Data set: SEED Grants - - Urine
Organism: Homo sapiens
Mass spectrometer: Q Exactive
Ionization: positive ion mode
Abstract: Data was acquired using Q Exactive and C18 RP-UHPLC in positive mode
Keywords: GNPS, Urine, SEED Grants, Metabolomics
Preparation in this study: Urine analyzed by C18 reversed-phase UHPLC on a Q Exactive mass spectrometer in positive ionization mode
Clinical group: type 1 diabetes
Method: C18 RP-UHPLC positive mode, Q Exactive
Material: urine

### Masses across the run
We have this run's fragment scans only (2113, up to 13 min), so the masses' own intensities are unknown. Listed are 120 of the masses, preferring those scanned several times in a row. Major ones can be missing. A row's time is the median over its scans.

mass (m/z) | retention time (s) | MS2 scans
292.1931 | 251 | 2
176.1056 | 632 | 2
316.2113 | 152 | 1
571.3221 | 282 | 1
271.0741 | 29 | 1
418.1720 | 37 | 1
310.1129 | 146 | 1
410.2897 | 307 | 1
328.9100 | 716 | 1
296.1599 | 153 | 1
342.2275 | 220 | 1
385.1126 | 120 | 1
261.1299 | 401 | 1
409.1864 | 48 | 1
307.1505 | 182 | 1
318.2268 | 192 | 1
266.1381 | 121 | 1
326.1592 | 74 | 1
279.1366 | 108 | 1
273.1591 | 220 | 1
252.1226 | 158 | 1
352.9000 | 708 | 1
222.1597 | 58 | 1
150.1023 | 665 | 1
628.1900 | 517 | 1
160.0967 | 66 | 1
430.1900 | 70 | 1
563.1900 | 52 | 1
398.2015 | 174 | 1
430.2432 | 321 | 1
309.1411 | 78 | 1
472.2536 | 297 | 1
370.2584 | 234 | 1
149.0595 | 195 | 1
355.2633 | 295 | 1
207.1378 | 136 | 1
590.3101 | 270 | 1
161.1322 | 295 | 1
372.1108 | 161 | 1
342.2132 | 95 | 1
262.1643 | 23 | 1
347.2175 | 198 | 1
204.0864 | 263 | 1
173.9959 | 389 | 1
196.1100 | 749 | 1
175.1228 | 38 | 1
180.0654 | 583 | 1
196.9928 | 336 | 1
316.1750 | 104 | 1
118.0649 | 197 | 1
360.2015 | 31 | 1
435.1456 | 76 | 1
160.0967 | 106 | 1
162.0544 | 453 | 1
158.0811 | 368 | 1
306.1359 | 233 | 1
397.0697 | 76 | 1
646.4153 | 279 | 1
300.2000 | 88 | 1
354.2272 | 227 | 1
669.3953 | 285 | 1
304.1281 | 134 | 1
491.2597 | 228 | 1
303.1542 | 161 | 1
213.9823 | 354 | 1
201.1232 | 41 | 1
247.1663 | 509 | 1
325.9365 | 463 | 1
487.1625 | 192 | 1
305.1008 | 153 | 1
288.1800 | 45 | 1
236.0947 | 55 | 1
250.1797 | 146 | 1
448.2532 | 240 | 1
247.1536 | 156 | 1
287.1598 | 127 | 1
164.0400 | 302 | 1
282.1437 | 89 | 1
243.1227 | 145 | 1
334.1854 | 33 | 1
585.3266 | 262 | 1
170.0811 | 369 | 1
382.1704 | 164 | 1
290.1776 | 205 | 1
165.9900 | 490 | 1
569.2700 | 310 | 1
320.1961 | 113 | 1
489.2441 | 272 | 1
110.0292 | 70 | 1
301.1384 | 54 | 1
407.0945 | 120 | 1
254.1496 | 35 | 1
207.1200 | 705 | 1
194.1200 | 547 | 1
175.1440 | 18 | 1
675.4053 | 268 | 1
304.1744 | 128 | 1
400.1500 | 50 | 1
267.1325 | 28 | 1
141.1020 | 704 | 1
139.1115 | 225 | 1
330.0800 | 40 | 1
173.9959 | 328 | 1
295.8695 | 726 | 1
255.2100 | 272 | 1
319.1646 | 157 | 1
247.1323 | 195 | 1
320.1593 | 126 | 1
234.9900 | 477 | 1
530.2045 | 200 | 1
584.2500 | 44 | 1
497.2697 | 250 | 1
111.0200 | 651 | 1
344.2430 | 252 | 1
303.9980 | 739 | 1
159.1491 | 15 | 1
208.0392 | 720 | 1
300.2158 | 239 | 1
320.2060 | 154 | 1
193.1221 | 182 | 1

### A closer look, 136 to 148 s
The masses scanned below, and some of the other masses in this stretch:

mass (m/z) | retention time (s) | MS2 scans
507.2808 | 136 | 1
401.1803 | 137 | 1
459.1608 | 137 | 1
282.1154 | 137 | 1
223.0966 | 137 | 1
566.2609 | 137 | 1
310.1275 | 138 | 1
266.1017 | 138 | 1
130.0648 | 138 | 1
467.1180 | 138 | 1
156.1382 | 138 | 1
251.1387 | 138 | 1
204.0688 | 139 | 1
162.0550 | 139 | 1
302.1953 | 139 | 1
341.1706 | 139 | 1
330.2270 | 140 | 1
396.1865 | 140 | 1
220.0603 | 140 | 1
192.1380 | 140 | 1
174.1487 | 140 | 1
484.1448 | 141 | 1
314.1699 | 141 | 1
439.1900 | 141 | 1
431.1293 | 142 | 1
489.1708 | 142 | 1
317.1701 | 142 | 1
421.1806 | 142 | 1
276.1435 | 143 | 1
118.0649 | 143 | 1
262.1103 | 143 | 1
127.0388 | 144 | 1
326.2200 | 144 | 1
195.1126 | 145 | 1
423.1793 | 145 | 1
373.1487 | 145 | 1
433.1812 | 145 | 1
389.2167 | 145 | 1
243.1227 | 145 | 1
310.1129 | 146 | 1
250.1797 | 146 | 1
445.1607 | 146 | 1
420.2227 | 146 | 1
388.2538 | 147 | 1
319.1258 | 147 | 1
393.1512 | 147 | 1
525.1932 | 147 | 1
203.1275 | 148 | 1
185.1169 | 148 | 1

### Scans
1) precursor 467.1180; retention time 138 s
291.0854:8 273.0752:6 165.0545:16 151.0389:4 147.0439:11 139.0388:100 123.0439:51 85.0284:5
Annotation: [M+H]+ of C21H22O12; a weak lead is Epicatechin-7-glucuronide, O=C(O)C1OC(Oc2cc(O)c3c(c2)OC(c2ccc(O)c(O)c2)C(O)C3)C(O)C(O)C1O or something close to it. (p = 0.51).
Assigned peaks:
- 291.0854 = C15H15O6+
- 273.0752 = C15H13O5+
- 165.0545 = C9H9O3+
- 151.0389 = C8H7O3+
- 147.0439 = C9H7O2+
- 139.0388 = C7H7O3+
- 123.0439 = C7H7O2+
- 85.0284 = C4H5O2+
Candidates for C21H22O12 [M+H]+, with the chance of each:
- Epicatechin-7-glucuronide, O=C(O)C1OC(Oc2cc(O)c3c(c2)OC(c2ccc(O)c(O)c2)C(O)C3)C(O)C(O)C1O, p=0.10
- not listed, p=0.90

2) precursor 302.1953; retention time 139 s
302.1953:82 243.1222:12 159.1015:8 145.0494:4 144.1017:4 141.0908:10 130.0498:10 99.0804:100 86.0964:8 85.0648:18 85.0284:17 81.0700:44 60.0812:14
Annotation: Ion C15H28NO5+, likely [M+H]+ of C15H27NO5; structure open. (p = 0.86).
Assigned peaks:
- 302.1953 = precursor
- 243.1222 = C12H19O5+ (loss of C3H9N)
- 159.1015 = C8H15O3+
- 145.0494 = C6H9O4+
- 144.1017 = C7H14NO2+
- 141.0908 = C8H13O2+
- 130.0498 = C5H8NO3+
- 99.0804 = C6H11O+
- 86.0964 = C5H12N+
- 85.0648 = C5H9O+
- 85.0284 = C4H5O2+
- 81.0700 = C6H9+
- 60.0812 = C3H10N+

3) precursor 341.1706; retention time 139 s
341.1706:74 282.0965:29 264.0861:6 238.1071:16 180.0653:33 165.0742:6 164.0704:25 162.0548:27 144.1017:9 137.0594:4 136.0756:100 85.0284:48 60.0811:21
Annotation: Ion formula probably C16H25N2O6+. (p = 0.66).
Assigned peaks:
- 341.1706 = precursor
- 282.0965 = C13H16NO6+ (loss of C3H9N)
- 264.0861 = C13H14NO5+
- 238.1071 = C12H16NO4+
- 180.0653 = C9H10NO3+
- 164.0704 = C9H10NO2+
- 162.0548 = C9H8NO2+
- 144.1017 = C7H14NO2+
- 137.0594 = C8H9O2+
- 136.0756 = C8H10NO+
- 85.0284 = C4H5O2+
- 60.0811 = C3H10N+

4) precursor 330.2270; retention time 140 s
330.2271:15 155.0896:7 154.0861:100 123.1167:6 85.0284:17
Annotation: Ion formula C17H32NO5+; adduct and structure open. (p = 0.95). Likely class: Fatty Acyls.
Assigned peaks:
- 330.2271 = precursor
- 154.0861 = C8H12NO2+
- 123.1167 = C9H15+
- 85.0284 = C4H5O2+

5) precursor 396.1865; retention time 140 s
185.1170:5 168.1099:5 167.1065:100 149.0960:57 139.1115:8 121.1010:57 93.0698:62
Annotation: Level 3: related to the [M+NH4]+ ion of [(2S,3R,4S,5S,6R)-3,4,5-trihydroxy-6-(hydroxymethyl)oxan-2-yl] (2E,6E)-8-hydroxy-2,6-dimethylocta-2,6-dienoate, CC(=CCO)CCC=C(C)C(=O)OC1OC(CO)C(O)C(O)C1O, with +O2 (+31.9898 Da). That gives C16H26O10 ([M+NH4]+). Likely change: two more oxygens. The formula is firmer than the structure.
Assigned peaks:
- 185.1170 = C10H17O3+
- 167.1065 = C10H15O2+
- 149.0960 = C10H13O+
- 139.1115 = C9H15O+
- 121.1010 = C9H13+
- 93.0698 = C7H9+

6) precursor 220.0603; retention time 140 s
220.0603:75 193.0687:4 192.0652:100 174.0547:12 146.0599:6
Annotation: Tentatively 4-hydroxy-8-methoxyquinoline-2-carboxylic acid, COc1cccc2c(O)cc(C(=O)O)nc12 (C11H9NO4, [M+H]+). (p = 0.56).
Assigned peaks:
- 220.0603 = precursor
- 192.0652 = C10H10NO3+ (loss of CO)
- 174.0547 = C10H8NO2+ (loss of CH2O2)
- 146.0599 = C9H8NO+ (loss of C2H2O3)
Candidates for C11H9NO4 [M+H]+, with the chance of each:
- 4-hydroxy-8-methoxyquinoline-2-carboxylic acid, COc1cccc2c(O)cc(C(=O)O)nc12, p=0.56
- not listed, p=0.44

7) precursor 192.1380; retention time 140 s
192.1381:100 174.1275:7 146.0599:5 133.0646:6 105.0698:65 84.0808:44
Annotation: Ion formula C12H18NO+; adduct and structure open. (p = 0.99).
Assigned peaks:
- 192.1381 = precursor
- 174.1275 = C12H16N+ (loss of H2O)
- 133.0646 = C9H9O+ (loss of C3H9N)
- 105.0698 = C8H9+ (loss of C4H9NO)
- 84.0808 = C5H10N+

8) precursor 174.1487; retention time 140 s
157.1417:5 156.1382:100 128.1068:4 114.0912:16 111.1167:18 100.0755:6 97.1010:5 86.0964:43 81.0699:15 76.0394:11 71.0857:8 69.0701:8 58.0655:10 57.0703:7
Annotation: Ion C9H20NO2+, likely [M+H]+ of C9H19NO2; structure open. (p = 0.84).
Assigned peaks:
- 156.1382 = C9H18NO+ (loss of H2O)
- 128.1068 = C7H14NO+ (loss of C2H6O)
- 114.0912 = C6H12NO+ (loss of C3H8O)
- 111.1167 = C8H15+ (loss of CH5NO2)
- 100.0755 = C5H10NO+ (loss of C4H10O)
- 97.1010 = C7H13+ (loss of C2H7NO2)
- 86.0964 = C5H12N+ (loss of C4H8O2)
- 81.0699 = C6H9+
- 76.0394 = C2H6NO2+ (loss of C7H14)
- 71.0857 = C5H11+
- 69.0701 = C5H9+
- 58.0655 = C3H8N+
- 57.0703 = C4H9+

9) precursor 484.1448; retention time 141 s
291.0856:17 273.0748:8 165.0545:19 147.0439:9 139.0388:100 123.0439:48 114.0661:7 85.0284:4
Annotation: Appears at about the same time as scan 1, and together they fit one molecule, C21H22O12, as [M+H]+ there and [M+NH4]+ here. The ion is then C21H26NO12+.
Assigned peaks:
- 291.0856 = C15H15O6+
- 273.0748 = C15H13O5+
- 165.0545 = C9H9O3+
- 147.0439 = C9H7O2+
- 139.0388 = C7H7O3+
- 123.0439 = C7H7O2+
- 85.0284 = C4H5O2+
Candidates for C21H22O12 [M+NH4]+, with the chance of each:
- Epicatechin-3'-glucuronide, O=C(O)C1OC(Oc2cc(C3Oc4cc(O)cc(O)c4CC3O)ccc2O)C(O)C(O)C1O, p=0.05
- Epicatechin 3-glucuronide, O=C(O)C1OC(OC2Cc3c(O)cc(O)cc3OC2c2ccc(O)c(O)c2)C(O)C(O)C1O, p=0.04
- Epicatechin-7-glucuronide, O=C(O)C1OC(Oc2cc(O)c3c(c2)OC(c2ccc(O)c(O)c2)C(O)C3)C(O)C(O)C1O, p=0.04
- Catechin 5-glucuronide, O=C(O)C1OC(Oc2cc(O)cc3c2CC(O)C(c2ccc(O)c(O)c2)O3)C(O)C(O)C1O, p=0.04
- Epicatechin-4'-glucuronide, O=C(O)C1OC(Oc2ccc(C3Oc4cc(O)cc(O)c4CC3O)cc2O)C(O)C(O)C1O, p=0.03
- not listed, p=0.80

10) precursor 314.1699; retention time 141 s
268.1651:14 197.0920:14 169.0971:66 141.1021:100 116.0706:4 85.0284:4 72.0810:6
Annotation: Ion C14H24N3O5+, likely [M+H]+ of C14H23N3O5; structure open. (p = 0.74). Likely class: Carboxylic acids and derivatives.
Assigned peaks:
- 268.1651 = C13H22N3O3+ (loss of CH2O2)
- 197.0920 = C9H13N2O3+
- 169.0971 = C8H13N2O2+
- 141.1021 = C7H13N2O+
- 116.0706 = C5H10NO2+
- 85.0284 = C4H5O2+
- 72.0810 = C4H10N+

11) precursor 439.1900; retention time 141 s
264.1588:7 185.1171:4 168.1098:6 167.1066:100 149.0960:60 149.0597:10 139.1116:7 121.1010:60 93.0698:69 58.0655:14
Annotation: Ranked ion formulas (unconfirmed): C17H31N2O11+ 0.09. Fragments with one fitting formula: 149.0960 C10H13O+, 139.1116 C9H15O+, 121.1010 C9H13+, 93.0698 C7H9+, 58.0655 C3H8N+.

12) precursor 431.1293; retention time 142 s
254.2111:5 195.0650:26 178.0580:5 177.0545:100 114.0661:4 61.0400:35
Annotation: Ranked ion formulas (unconfirmed): C17H23N2O11+ 0.85. The first would be C17H22N2O11 as [M+H]+. Assuming C17H23N2O11+: fragment formulas: 195.0650 C10H11O4+, 177.0545 C10H9O3+.

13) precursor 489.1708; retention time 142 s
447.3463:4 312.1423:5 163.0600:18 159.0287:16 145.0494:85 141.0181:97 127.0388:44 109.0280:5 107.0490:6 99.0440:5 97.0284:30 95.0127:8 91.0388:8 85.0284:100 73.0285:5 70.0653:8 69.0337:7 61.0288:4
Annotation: Ion C20H29N2O12+, likely [M+NH4]+ of C20H25NO12; structure open. (p = 0.99). Likely class: Organooxygen compounds.
Assigned peaks:
- 163.0600 = C6H11O5+
- 159.0287 = C6H7O5+
- 145.0494 = C6H9O4+
- 141.0181 = C6H5O4+
- 127.0388 = C6H7O3+
- 109.0280 = C6H5O2+
- 107.0490 = C7H7O+
- 99.0440 = C5H7O2+
- 97.0284 = C5H5O2+
- 95.0127 = C5H3O2+
- 91.0388 = C3H7O3+
- 85.0284 = C4H5O2+
- 73.0285 = C3H5O2+
- 70.0653 = C4H8N+
- 69.0337 = C4H5O+
- 61.0288 = C2H5O2+

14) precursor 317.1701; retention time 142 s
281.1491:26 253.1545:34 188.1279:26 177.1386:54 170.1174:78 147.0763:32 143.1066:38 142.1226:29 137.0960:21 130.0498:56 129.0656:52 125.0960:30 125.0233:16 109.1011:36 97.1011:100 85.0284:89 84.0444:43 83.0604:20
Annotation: Ion C14H25N2O6+, likely [M+H]+ of C14H24N2O6; structure open. (p = 0.99).
Assigned peaks:
- 281.1491 = C14H21N2O4+ (loss of 2 H2O)
- 253.1545 = C13H21N2O3+ (loss of CH2O2 + H2O)
- 188.1279 = C9H18NO3+
- 177.1386 = C11H17N2+
- 170.1174 = C9H16NO2+
- 147.0763 = C5H11N2O3+
- 143.1066 = C8H15O2+
- 142.1226 = C8H16NO+
- 137.0960 = C9H13O+
- 130.0498 = C5H8NO3+
- 129.0656 = C5H9N2O2+
- 125.0960 = C8H13O+
- 125.0233 = C6H5O3+
- 109.1011 = C8H13+
- 97.1011 = C7H13+
- 85.0284 = C4H5O2+
- 84.0444 = C4H6NO+
- 83.0604 = C4H7N2+

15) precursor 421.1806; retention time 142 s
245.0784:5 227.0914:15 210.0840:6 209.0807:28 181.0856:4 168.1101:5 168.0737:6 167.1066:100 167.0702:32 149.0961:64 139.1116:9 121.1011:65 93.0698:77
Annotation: Ion formula probably C17H29N2O10+. Another ion of the same compound would help confirm this. (p = 0.58).
Assigned peaks:
- 227.0914 = C11H15O5+
- 209.0807 = C11H13O4+
- 181.0856 = C10H13O3+
- 167.1066 = C10H15O2+
- 167.0702 = C9H11O3+
- 149.0961 = C10H13O+
- 139.1116 = C9H15O+
- 121.1011 = C9H13+
- 93.0698 = C7H9+

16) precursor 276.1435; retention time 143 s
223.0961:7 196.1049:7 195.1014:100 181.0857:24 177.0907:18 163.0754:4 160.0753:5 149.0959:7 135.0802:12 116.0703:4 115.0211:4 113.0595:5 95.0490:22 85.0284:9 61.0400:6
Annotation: Ion C12H22NO6+, likely [M+NH4]+ of C12H18O6; structure open. (p = 0.91).
Assigned peaks:
- 223.0961 = C12H15O4+ (loss of 2 H2O + NH3)
- 195.1014 = C11H15O3+
- 181.0857 = C10H13O3+
- 177.0907 = C11H13O2+
- 163.0754 = C10H11O2+
- 160.0753 = C10H10NO+
- 149.0959 = C10H13O+
- 135.0802 = C9H11O+
- 113.0595 = C6H9O2+
- 95.0490 = C6H7O+
- 85.0284 = C4H5O2+

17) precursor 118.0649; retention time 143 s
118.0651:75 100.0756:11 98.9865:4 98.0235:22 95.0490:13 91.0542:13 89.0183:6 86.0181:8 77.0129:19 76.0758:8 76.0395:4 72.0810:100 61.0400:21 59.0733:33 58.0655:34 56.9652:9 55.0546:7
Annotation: Ion formula probably C8H8N+.

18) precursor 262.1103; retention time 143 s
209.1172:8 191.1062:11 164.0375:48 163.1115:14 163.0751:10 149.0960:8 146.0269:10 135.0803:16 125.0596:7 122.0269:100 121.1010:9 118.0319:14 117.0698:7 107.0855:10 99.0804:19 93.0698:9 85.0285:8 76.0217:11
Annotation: Ion formula C11H20NO4S+; adduct and structure open. (p = 0.99). Likely class: Carboxylic acids and derivatives.
Assigned peaks:
- 164.0375 = C5H10NO3S+ (loss of C6H10O)
- 163.1115 = C11H15O+
- 163.0751 = C10H11O2+
- 149.0960 = C10H13O+
- 146.0269 = C5H8NO2S+
- 135.0803 = C9H11O+
- 125.0596 = C7H9O2+
- 122.0269 = C3H8NO2S+
- 121.1010 = C9H13+
- 118.0319 = C4H8NOS+
- 117.0698 = C9H9+
- 107.0855 = C8H11+
- 99.0804 = C6H11O+
- 93.0698 = C7H9+
- 85.0285 = C4H5O2+
- 76.0217 = C2H6NS+

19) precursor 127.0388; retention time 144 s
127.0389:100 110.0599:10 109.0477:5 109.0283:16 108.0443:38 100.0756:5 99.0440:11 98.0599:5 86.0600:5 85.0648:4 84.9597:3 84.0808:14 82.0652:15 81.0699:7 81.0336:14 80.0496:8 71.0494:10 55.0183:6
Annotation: Losses from the precursor: H2O to 109.0283, CO to 99.0440, CH2O2 to 81.0336. Fragments with one fitting formula: 109.0283 C6H5O2+, 99.0440 C5H7O2+, 81.0336 C5H5O+, 71.0494 C4H7O+, 55.0183 C3H3O+.

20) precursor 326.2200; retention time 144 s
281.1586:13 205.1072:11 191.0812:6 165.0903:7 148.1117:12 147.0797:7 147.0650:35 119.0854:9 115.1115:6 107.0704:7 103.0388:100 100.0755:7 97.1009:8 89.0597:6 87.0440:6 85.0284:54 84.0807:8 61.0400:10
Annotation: Fragments with one fitting formula: 148.1117 C10H14N+, 119.0854 C9H11+, 115.1115 C7H15O+, 107.0704 C4H11O3+, 103.0388 C4H7O3+, 100.0755 C5H10NO+, 97.1009 C7H13+, 89.0597 C4H9O2+, 87.0440 C4H7O2+, 85.0284 C4H5O2+, 84.0807 C5H10N+.

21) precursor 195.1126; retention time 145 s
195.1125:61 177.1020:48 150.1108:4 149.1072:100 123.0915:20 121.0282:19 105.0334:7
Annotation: Ion formula C10H15N2O2+; adduct and structure open. (p = 0.99).
Assigned peaks:
- 195.1125 = precursor
- 177.1020 = C10H13N2O+ (loss of H2O)
- 149.1072 = C9H13N2+ (loss of CH2O2)
- 123.0915 = C7H11N2+ (loss of C3H4O2)
- 121.0282 = C7H5O2+ (loss of C3H10N2)
- 105.0334 = C7H5O+ (loss of C3H10N2O)
Candidates for C10H14N2O2 [M+H]+, with the chance of each:
- 3-ethyl-4-(1H-imidazol-5-ylmethyl)oxolan-2-one, CCC1C(=O)OCC1Cc1cnc[nH]1, p=0.11
- Laccarin, CC(O)=C1C(O)=NC2C1=NCCC2C, p=0.07
- 3-(4,5,6,7-tetrahydro-1H-benzimidazol-2-yl)propanoic acid, O=C(O)CCc1nc2c([nH]1)CCCC2, p=0.04
- not listed, p=0.78

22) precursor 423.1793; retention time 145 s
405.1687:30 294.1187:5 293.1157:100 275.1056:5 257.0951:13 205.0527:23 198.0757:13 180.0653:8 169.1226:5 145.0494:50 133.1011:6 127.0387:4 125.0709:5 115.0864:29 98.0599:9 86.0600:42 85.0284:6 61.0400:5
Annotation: Tentatively CC(C)(CO)C(O)C(=O)NCCC(=O)NCCSC(=O)CC(O)CCC(=O)O (C17H30N2O8S, [M+H]+). (p = 0.66).
Assigned peaks:
- 405.1687 = C17H29N2O7S+ (loss of H2O)
- 293.1157 = C11H21N2O5S+
- 275.1056 = C11H19N2O4S+
- 257.0951 = C11H17N2O3S+
- 205.0527 = C8H13O4S+
- 198.0757 = C9H12NO4+
- 180.0653 = C9H10NO3+
- 169.1226 = C10H17O2+
- 145.0494 = C6H9O4+
- 133.1011 = C10H13+
- 127.0387 = C6H7O3+
- 125.0709 = C6H9N2O+
- 115.0864 = C5H11N2O+
- 98.0599 = C5H8NO+
- 86.0600 = C4H8NO+
- 85.0284 = C4H5O2+
Candidates for C17H30N2O8S [M+H]+, with the chance of each:
- CC(C)(CO)C(O)C(=O)NCCC(=O)NCCSC(=O)CC(O)CCC(=O)O, p=0.66
- not listed, p=0.34

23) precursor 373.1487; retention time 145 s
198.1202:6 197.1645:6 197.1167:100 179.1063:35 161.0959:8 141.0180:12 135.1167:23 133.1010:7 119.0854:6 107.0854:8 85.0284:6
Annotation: Ion C17H25O9+, likely [M+H]+ of C17H24O9; structure open. (p = 0.99).
Assigned peaks:
- 197.1167 = C11H17O3+
- 179.1063 = C11H15O2+
- 161.0959 = C11H13O+
- 141.0180 = C6H5O4+
- 135.1167 = C10H15+
- 133.1010 = C10H13+
- 119.0854 = C9H11+
- 107.0854 = C8H11+
- 85.0284 = C4H5O2+
Candidates for C17H24O9 [M+H]+, with the chance of each:
- CC1(C)CC(OC2OC(C(=O)O)C(O)C(O)C2O)CC2(C)OC(=O)C=C12 (in silico), p=0.18
- not listed, p=0.82

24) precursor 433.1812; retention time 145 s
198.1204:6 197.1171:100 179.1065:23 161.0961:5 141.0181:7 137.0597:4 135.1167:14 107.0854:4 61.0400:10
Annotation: Ion formula probably C18H29N2O10+. Another ion of the same compound would help confirm this. (p = 0.64).
Assigned peaks:
- 197.1171 = C11H17O3+
- 179.1065 = C11H15O2+
- 161.0961 = C11H13O+
- 141.0181 = C6H5O4+
- 137.0597 = C8H9O2+
- 135.1167 = C10H15+
- 107.0854 = C8H11+

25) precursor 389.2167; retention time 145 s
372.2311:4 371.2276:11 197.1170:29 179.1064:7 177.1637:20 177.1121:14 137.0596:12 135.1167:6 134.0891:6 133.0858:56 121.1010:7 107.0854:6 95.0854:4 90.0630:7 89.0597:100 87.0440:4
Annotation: Ion C19H33O8+, likely [M+H]+ of C19H32O8; structure open. (p = 0.93).
Assigned peaks:
- 197.1170 = C11H17O3+
- 179.1064 = C11H15O2+
- 177.1637 = C13H21+
- 177.1121 = C8H17O4+
- 137.0596 = C8H9O2+
- 135.1167 = C10H15+
- 133.0858 = C6H13O3+
- 121.1010 = C9H13+
- 107.0854 = C8H11+
- 95.0854 = C7H11+
- 89.0597 = C4H9O2+
- 87.0440 = C4H7O2+

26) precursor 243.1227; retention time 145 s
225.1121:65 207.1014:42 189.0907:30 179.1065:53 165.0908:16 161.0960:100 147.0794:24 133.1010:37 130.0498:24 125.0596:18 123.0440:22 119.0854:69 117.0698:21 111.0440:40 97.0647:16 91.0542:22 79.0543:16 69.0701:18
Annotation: Ion formula C12H19O5+; adduct and structure open. (p = 1.00).
Assigned peaks:
- 225.1121 = C12H17O4+ (loss of H2O)
- 207.1014 = C12H15O3+ (loss of 2 H2O)
- 189.0907 = C12H13O2+ (loss of 3 H2O)
- 179.1065 = C11H15O2+ (loss of CH2O2 + H2O)
- 165.0908 = C10H13O2+ (loss of C2H6O3)
- 161.0960 = C11H13O+
- 147.0794 = C10H11O+
- 133.1010 = C10H13+
- 125.0596 = C7H9O2+
- 123.0440 = C7H7O2+
- 119.0854 = C9H11+
- 117.0698 = C9H9+
- 111.0440 = C6H7O2+
- 97.0647 = C6H9O+
- 91.0542 = C7H7+
- 79.0543 = C6H7+
- 69.0701 = C5H9+

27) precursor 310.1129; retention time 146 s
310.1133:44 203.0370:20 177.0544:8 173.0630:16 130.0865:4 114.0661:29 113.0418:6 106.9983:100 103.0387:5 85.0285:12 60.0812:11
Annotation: Fragments with one fitting formula: 114.0661 C4H8N3O+, 103.0387 C4H7O3+, 85.0285 C4H5O2+, 60.0812 C3H10N+.

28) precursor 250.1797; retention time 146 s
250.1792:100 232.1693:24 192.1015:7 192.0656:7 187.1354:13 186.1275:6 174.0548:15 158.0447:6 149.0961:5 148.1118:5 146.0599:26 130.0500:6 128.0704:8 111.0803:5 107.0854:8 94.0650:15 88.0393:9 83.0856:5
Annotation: Ion C15H24NO2+, likely [M+H]+ of C15H23NO2; structure open. (p = 0.82).
Assigned peaks:
- 250.1792 = precursor
- 232.1693 = C15H22NO+ (loss of H2O)
- 192.1015 = C11H14NO2+ (loss of C4H10)
- 187.1354 = C13H17N+•
- 186.1275 = C13H16N+
- 149.0961 = C10H13O+
- 148.1118 = C10H14N+
- 128.0704 = C6H10NO2+
- 111.0803 = C7H11O+
- 107.0854 = C8H11+
- 94.0650 = C6H8N+
- 88.0393 = C3H6NO2+
- 83.0856 = C6H11+

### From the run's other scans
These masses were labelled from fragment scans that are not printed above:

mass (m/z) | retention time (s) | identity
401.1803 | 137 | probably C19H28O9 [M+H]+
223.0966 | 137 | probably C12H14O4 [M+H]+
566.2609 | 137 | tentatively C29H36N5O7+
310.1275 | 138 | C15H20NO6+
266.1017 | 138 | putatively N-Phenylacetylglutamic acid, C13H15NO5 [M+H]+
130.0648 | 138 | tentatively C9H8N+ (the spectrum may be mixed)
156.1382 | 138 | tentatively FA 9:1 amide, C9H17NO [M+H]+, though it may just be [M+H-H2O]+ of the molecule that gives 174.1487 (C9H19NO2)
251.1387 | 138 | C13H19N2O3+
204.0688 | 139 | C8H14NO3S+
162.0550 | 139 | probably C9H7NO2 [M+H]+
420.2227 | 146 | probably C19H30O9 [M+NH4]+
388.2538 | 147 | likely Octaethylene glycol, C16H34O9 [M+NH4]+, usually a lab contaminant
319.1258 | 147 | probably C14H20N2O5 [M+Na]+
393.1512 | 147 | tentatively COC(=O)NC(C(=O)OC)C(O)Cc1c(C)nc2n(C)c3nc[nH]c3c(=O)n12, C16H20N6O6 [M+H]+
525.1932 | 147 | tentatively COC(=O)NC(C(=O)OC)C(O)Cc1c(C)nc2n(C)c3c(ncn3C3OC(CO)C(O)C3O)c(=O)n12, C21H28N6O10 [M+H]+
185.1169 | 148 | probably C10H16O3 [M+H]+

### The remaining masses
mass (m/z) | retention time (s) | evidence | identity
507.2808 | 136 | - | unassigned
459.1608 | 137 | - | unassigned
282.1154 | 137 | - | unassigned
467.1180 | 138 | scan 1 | tentatively Epicatechin-7-glucuronide or an isomer, C21H22O12 [M+H]+
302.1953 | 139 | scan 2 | probably C15H27NO5 [M+H]+
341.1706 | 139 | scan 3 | tentatively C16H25N2O6+
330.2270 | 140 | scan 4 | C17H32NO5+
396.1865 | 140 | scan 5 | probably C16H26O10 [M+NH4]+
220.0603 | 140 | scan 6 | tentatively 4-hydroxy-8-methoxyquinoline-2-carboxylic acid, C11H9NO4 [M+H]+
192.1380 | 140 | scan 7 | C12H18NO+
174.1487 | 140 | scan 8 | probably C9H19NO2 [M+H]+
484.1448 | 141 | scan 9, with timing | probably [M+NH4]+ of the molecule that gives 467.1180 (tentatively Epicatechin-7-glucuronide or an isomer)
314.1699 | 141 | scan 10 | probably C14H23N3O5 [M+H]+
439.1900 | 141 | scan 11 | unassigned
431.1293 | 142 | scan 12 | unassigned
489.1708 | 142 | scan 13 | probably C20H25NO12 [M+NH4]+
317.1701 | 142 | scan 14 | probably C14H24N2O6 [M+H]+
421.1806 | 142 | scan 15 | tentatively C17H29N2O10+
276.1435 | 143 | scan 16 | probably C12H18O6 [M+NH4]+
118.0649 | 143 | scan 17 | tentatively C8H8N+
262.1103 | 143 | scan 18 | C11H20NO4S+
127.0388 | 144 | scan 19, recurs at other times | unassigned (perhaps background, or a peak's tail)
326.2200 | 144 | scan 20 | unassigned
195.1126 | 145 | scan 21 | C10H15N2O2+
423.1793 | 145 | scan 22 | tentatively CC(C)(CO)C(O)C(=O)NCCC(=O)NCCSC(=O)CC(O)CCC(=O)O, C17H30N2O8S [M+H]+
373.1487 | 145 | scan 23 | probably C17H24O9 [M+H]+
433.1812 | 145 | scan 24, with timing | tentatively C18H29N2O10+, though it may just be [M+2Na-H]+ of the molecule that gives 389.2167 (C19H32O8)
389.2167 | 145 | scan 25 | probably C19H32O8 [M+H]+
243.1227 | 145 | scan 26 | C12H19O5+
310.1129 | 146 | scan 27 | unassigned
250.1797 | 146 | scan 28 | probably C15H23NO2 [M+H]+
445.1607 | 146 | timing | probably [M+Na]+ of the molecule that gives 423.1793 (C17H30N2O8S)
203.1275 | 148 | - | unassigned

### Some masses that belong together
- At 138 s, 2 masses probably come from one molecule, tentatively Epicatechin-7-glucuronide or an isomer (C21H22O12): 467.1180 [M+H]+ and 484.1448 [M+NH4]+.
- At 145 s, 2 masses probably come from one molecule, tentatively CC(C)(CO)C(O)C(=O)NCCC(=O)NCCSC(=O)CC(O)CCC(=O)O (C17H30N2O8S): 423.1793 [M+H]+ and 445.1607 [M+Na]+.